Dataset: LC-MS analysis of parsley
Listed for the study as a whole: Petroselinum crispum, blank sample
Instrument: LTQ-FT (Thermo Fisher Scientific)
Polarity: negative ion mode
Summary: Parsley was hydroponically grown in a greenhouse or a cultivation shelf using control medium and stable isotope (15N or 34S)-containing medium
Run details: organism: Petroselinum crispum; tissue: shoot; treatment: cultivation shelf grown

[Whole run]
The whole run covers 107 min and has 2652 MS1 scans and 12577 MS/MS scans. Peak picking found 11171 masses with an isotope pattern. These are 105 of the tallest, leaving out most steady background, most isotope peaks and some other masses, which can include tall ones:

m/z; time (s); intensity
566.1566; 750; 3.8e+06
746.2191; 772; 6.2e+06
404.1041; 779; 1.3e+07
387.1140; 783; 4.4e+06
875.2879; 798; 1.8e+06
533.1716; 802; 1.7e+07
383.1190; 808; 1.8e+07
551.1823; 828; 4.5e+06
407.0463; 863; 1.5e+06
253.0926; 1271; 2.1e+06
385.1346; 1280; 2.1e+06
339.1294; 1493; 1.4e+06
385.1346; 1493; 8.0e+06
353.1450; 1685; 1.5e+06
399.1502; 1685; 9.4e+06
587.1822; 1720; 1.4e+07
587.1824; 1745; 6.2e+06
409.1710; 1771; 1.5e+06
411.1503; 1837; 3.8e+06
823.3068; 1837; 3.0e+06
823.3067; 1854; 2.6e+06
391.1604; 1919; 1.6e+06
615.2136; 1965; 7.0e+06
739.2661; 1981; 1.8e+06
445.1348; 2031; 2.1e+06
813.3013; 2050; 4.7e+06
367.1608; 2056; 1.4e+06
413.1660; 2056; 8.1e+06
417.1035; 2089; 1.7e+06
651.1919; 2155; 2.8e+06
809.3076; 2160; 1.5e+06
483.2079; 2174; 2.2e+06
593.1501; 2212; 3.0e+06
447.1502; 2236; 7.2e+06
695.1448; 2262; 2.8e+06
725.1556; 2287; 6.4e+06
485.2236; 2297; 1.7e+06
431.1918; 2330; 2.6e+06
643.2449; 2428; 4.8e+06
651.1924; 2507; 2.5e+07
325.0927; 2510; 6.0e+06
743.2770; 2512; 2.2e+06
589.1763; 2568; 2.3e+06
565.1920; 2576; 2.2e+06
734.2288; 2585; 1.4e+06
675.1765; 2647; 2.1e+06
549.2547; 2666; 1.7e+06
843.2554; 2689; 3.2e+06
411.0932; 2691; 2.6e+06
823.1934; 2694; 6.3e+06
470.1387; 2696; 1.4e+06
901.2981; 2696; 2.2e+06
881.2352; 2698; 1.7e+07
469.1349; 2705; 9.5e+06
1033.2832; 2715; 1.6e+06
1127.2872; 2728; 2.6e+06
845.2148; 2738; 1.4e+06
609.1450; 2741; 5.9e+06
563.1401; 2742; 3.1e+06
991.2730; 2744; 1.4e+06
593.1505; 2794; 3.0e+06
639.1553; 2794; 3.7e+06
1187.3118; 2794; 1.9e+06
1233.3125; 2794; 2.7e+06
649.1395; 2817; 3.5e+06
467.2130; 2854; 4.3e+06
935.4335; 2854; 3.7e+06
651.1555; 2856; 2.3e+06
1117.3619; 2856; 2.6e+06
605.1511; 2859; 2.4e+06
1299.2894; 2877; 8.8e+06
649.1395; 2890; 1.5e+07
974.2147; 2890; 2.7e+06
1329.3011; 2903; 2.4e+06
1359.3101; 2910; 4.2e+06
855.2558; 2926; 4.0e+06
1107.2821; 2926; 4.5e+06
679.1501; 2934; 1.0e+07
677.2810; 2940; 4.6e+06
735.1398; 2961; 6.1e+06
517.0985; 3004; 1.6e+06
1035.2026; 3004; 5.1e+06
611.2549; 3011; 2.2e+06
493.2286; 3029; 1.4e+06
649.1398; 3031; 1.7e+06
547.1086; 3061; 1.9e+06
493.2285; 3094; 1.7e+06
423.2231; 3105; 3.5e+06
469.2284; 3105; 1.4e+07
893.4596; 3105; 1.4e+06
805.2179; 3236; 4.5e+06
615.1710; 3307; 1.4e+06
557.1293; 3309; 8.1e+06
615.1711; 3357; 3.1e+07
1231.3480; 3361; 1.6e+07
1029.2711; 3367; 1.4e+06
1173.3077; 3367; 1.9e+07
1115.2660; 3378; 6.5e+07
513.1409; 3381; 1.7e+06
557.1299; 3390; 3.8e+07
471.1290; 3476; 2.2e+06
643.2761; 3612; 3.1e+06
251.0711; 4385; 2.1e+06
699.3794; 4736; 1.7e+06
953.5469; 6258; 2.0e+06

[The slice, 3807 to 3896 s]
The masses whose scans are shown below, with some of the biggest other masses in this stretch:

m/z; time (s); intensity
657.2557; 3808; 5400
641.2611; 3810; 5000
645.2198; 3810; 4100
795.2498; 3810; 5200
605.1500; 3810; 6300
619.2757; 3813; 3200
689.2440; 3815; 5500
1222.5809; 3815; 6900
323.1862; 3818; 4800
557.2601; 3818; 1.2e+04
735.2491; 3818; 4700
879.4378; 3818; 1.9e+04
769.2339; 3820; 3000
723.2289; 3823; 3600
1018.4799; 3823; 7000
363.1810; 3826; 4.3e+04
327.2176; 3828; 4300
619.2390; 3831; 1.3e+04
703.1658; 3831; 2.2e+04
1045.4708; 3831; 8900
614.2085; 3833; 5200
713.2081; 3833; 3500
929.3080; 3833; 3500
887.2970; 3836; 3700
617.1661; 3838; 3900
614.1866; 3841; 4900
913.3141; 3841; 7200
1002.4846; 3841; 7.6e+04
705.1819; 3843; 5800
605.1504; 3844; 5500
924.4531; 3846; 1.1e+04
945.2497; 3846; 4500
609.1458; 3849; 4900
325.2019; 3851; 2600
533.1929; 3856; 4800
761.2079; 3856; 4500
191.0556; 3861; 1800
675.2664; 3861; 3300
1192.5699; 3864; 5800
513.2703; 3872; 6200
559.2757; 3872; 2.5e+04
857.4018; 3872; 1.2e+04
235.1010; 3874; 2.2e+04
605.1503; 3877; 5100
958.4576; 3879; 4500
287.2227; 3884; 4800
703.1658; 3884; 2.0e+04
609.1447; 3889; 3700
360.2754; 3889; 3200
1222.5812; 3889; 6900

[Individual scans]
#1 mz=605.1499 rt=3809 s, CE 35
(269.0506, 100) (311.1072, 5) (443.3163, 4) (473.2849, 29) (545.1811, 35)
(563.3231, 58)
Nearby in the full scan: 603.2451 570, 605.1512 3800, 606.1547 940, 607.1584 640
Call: Ion formula probably C28H29O15-. A better scan would help confirm this. Much of the strong signal is not assigned to this ion.

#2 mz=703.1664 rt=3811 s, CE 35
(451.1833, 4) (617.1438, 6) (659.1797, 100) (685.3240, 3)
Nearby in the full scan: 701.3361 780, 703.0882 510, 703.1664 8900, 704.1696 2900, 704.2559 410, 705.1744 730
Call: Candidate ion formulas, none certain: C36H31O15- 0.76. The first would be C36H32O15 as [M-H]-. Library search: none.

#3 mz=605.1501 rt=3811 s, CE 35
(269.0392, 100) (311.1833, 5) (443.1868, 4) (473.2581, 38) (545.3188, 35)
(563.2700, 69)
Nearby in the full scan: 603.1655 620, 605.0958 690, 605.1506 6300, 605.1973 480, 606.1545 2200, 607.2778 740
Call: Ion formula probably C28H29O15-. A better scan would help confirm this. Much of the strong signal is not assigned to this ion.

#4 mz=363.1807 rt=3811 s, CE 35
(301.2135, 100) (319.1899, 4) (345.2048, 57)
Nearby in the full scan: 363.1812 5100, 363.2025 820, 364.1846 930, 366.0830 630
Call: Ion formula probably C20H27O6-. Much of the strong signal is not assigned to this ion.

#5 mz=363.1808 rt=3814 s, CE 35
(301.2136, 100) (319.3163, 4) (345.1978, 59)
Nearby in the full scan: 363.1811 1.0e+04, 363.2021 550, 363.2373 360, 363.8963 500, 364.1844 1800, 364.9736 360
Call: Ion formula probably C20H27O6-. A better scan would help confirm this. Much of the strong signal is not assigned to this ion.

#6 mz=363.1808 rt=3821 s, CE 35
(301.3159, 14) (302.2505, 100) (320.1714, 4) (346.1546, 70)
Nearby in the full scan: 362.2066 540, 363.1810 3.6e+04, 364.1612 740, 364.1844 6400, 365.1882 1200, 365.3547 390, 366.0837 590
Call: Ion formula probably C20H27O6-. A better scan would help confirm this. Much of the strong signal is not assigned to this ion.

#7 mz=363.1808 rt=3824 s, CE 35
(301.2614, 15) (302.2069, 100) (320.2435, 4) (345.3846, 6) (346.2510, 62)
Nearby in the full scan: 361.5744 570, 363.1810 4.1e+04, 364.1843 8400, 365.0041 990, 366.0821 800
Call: Ion formula probably C20H27O6-. Much of the strong signal is not assigned to this ion.

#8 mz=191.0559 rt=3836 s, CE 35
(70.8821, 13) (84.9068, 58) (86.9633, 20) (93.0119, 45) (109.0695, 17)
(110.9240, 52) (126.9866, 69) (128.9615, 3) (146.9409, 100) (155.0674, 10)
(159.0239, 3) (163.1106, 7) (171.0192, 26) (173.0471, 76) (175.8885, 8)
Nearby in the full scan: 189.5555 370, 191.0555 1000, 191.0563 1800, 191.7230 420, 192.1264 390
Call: Ion formula probably C7H11O6-. Much of the strong signal is not assigned to this ion.

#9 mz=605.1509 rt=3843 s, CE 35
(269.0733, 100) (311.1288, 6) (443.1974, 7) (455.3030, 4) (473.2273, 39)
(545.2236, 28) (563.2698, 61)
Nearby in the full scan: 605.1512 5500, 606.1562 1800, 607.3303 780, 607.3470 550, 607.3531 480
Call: Ion formula probably C28H29O15-. A better scan would help confirm this. Much of the strong signal is not assigned to this ion.

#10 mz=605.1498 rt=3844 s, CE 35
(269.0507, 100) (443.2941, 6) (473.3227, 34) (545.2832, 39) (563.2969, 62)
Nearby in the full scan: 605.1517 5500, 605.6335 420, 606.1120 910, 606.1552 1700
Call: Ion formula probably C28H29O15-. A better scan would help confirm this. Much of the strong signal is not assigned to this ion.

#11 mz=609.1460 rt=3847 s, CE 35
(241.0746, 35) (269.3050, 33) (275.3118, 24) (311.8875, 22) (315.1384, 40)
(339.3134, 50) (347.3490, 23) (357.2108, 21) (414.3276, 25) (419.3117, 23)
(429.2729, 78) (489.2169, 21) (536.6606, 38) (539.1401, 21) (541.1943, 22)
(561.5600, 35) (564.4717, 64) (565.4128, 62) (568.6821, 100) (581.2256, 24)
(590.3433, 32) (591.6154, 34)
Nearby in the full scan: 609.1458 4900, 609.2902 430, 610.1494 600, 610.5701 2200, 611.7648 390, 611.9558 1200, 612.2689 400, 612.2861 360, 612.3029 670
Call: Ion formula probably C27H29O16-. Much of the strong signal is not assigned to this ion.

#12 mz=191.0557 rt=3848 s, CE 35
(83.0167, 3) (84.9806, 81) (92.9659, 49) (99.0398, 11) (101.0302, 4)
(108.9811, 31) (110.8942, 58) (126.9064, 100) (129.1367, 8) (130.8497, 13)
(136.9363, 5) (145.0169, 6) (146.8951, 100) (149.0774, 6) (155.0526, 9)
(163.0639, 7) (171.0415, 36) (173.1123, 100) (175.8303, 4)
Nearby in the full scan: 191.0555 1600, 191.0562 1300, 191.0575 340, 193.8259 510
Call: Ion formula probably C7H11O6-. Much of the strong signal is not assigned to this ion. The spectrum may be mixed.

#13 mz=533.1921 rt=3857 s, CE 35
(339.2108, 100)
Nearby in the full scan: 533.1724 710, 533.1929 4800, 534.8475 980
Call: Candidate ion formulas, none certain: C29H29N2O8- 0.23. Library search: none.

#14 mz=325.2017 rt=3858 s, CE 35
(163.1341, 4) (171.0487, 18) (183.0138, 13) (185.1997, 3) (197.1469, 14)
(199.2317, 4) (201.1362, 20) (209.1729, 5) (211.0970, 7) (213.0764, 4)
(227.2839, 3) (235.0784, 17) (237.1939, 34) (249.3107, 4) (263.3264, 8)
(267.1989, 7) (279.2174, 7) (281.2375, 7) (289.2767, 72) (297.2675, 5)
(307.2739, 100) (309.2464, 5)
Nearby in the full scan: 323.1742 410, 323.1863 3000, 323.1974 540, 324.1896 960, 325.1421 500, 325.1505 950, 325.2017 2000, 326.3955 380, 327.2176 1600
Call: Ion formula probably C18H29O5-. Much of the strong signal is not assigned to this ion.

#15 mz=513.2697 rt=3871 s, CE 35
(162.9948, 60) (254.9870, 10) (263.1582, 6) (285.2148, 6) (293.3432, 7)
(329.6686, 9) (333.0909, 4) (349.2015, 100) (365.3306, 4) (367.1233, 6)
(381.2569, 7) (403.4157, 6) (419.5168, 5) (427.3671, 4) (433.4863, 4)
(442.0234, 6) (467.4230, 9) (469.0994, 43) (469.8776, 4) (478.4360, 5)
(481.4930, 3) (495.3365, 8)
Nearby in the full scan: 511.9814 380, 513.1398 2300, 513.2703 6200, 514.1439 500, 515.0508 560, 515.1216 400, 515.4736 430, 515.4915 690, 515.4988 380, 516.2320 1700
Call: Ion formula probably C26H41O10-. Much of the strong signal is not assigned to this ion.

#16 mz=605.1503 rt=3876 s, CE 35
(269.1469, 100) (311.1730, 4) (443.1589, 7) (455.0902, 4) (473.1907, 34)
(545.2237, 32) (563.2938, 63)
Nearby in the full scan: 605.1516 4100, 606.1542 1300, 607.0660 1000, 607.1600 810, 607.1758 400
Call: Ion formula probably C28H29O15-. A better scan would help confirm this. Much of the strong signal is not assigned to this ion.

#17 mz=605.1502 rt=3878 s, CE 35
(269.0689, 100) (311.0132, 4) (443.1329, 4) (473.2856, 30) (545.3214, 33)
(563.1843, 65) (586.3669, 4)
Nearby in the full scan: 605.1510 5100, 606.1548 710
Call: Ion formula probably C28H29O15-. A better scan would help confirm this. Much of the strong signal is not assigned to this ion.

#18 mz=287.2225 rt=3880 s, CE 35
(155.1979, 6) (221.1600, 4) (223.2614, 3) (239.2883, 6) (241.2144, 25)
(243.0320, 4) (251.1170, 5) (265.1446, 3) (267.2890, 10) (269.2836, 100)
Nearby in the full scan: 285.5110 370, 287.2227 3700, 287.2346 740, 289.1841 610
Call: Ion formula probably C16H31O4-. A better scan would help confirm this. Much of the strong signal is not assigned to this ion.

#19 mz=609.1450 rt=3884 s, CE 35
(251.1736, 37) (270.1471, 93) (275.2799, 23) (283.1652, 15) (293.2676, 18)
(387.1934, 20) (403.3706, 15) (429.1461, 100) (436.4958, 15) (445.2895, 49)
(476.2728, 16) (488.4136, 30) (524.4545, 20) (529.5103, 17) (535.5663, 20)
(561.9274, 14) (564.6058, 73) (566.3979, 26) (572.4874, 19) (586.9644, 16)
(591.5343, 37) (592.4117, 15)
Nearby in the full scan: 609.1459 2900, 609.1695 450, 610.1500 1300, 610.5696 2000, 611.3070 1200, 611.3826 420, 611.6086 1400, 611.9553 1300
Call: Ion formula probably C27H29O16-. This ion alone may not settle the call. Much of the strong signal is not assigned to this ion.

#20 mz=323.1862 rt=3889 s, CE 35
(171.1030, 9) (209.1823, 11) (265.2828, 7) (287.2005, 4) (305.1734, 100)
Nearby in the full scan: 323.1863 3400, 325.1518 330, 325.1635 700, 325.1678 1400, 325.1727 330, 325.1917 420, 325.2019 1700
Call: Ion formula probably C18H27O5-.

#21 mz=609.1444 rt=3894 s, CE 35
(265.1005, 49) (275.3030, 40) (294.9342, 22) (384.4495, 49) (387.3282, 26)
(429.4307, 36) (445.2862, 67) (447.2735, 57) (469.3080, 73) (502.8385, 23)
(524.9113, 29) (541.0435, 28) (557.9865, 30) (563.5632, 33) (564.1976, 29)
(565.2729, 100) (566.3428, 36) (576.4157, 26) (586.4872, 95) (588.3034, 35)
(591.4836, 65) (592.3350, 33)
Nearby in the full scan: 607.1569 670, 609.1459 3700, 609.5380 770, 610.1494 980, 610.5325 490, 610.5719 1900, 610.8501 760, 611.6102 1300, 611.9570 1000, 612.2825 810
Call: Ion formula probably C27H29O16-. This ion alone may not settle the call. Much of the strong signal is not assigned to this ion.

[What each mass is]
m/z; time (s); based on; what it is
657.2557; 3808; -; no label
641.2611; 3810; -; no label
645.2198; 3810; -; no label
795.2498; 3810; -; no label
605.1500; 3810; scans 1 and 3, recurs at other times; tentatively C28H29O15- (the spectrum may be mixed) (perhaps background, or a peak's tail)
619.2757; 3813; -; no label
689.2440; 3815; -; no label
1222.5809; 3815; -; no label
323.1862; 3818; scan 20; tentatively C18H27O5-
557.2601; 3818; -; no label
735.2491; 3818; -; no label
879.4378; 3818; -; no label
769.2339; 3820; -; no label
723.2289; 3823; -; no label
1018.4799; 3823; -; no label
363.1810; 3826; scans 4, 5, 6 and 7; tentatively C20H27O6- (the spectrum may be mixed)
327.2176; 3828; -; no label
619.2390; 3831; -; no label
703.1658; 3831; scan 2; no label
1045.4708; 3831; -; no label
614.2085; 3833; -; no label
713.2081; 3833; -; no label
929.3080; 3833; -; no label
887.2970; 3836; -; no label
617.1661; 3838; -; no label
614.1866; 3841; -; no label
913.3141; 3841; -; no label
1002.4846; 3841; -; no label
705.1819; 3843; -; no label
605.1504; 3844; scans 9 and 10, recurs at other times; tentatively C28H29O15- (the spectrum may be mixed) (perhaps background, or a peak's tail)
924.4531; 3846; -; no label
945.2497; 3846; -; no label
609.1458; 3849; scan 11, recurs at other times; tentatively C27H29O16- (the spectrum may be mixed) (perhaps background, or a peak's tail)
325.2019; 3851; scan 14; tentatively C18H29O5- (the spectrum may be mixed)
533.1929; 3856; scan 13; no label
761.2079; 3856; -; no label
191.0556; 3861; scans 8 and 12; tentatively C7H11O6- (the spectrum may be mixed)
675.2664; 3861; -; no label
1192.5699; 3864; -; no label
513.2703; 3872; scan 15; tentatively C26H41O10- (the spectrum may be mixed)
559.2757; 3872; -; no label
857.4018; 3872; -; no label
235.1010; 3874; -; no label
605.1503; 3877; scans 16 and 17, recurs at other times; tentatively C28H29O15- (the spectrum may be mixed) (perhaps background, or a peak's tail)
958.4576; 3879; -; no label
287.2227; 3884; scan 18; tentatively C16H31O4- (the spectrum may be mixed)
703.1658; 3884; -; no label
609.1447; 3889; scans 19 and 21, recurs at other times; tentatively C27H29O16- (the spectrum may be mixed) (perhaps background, or a peak's tail)
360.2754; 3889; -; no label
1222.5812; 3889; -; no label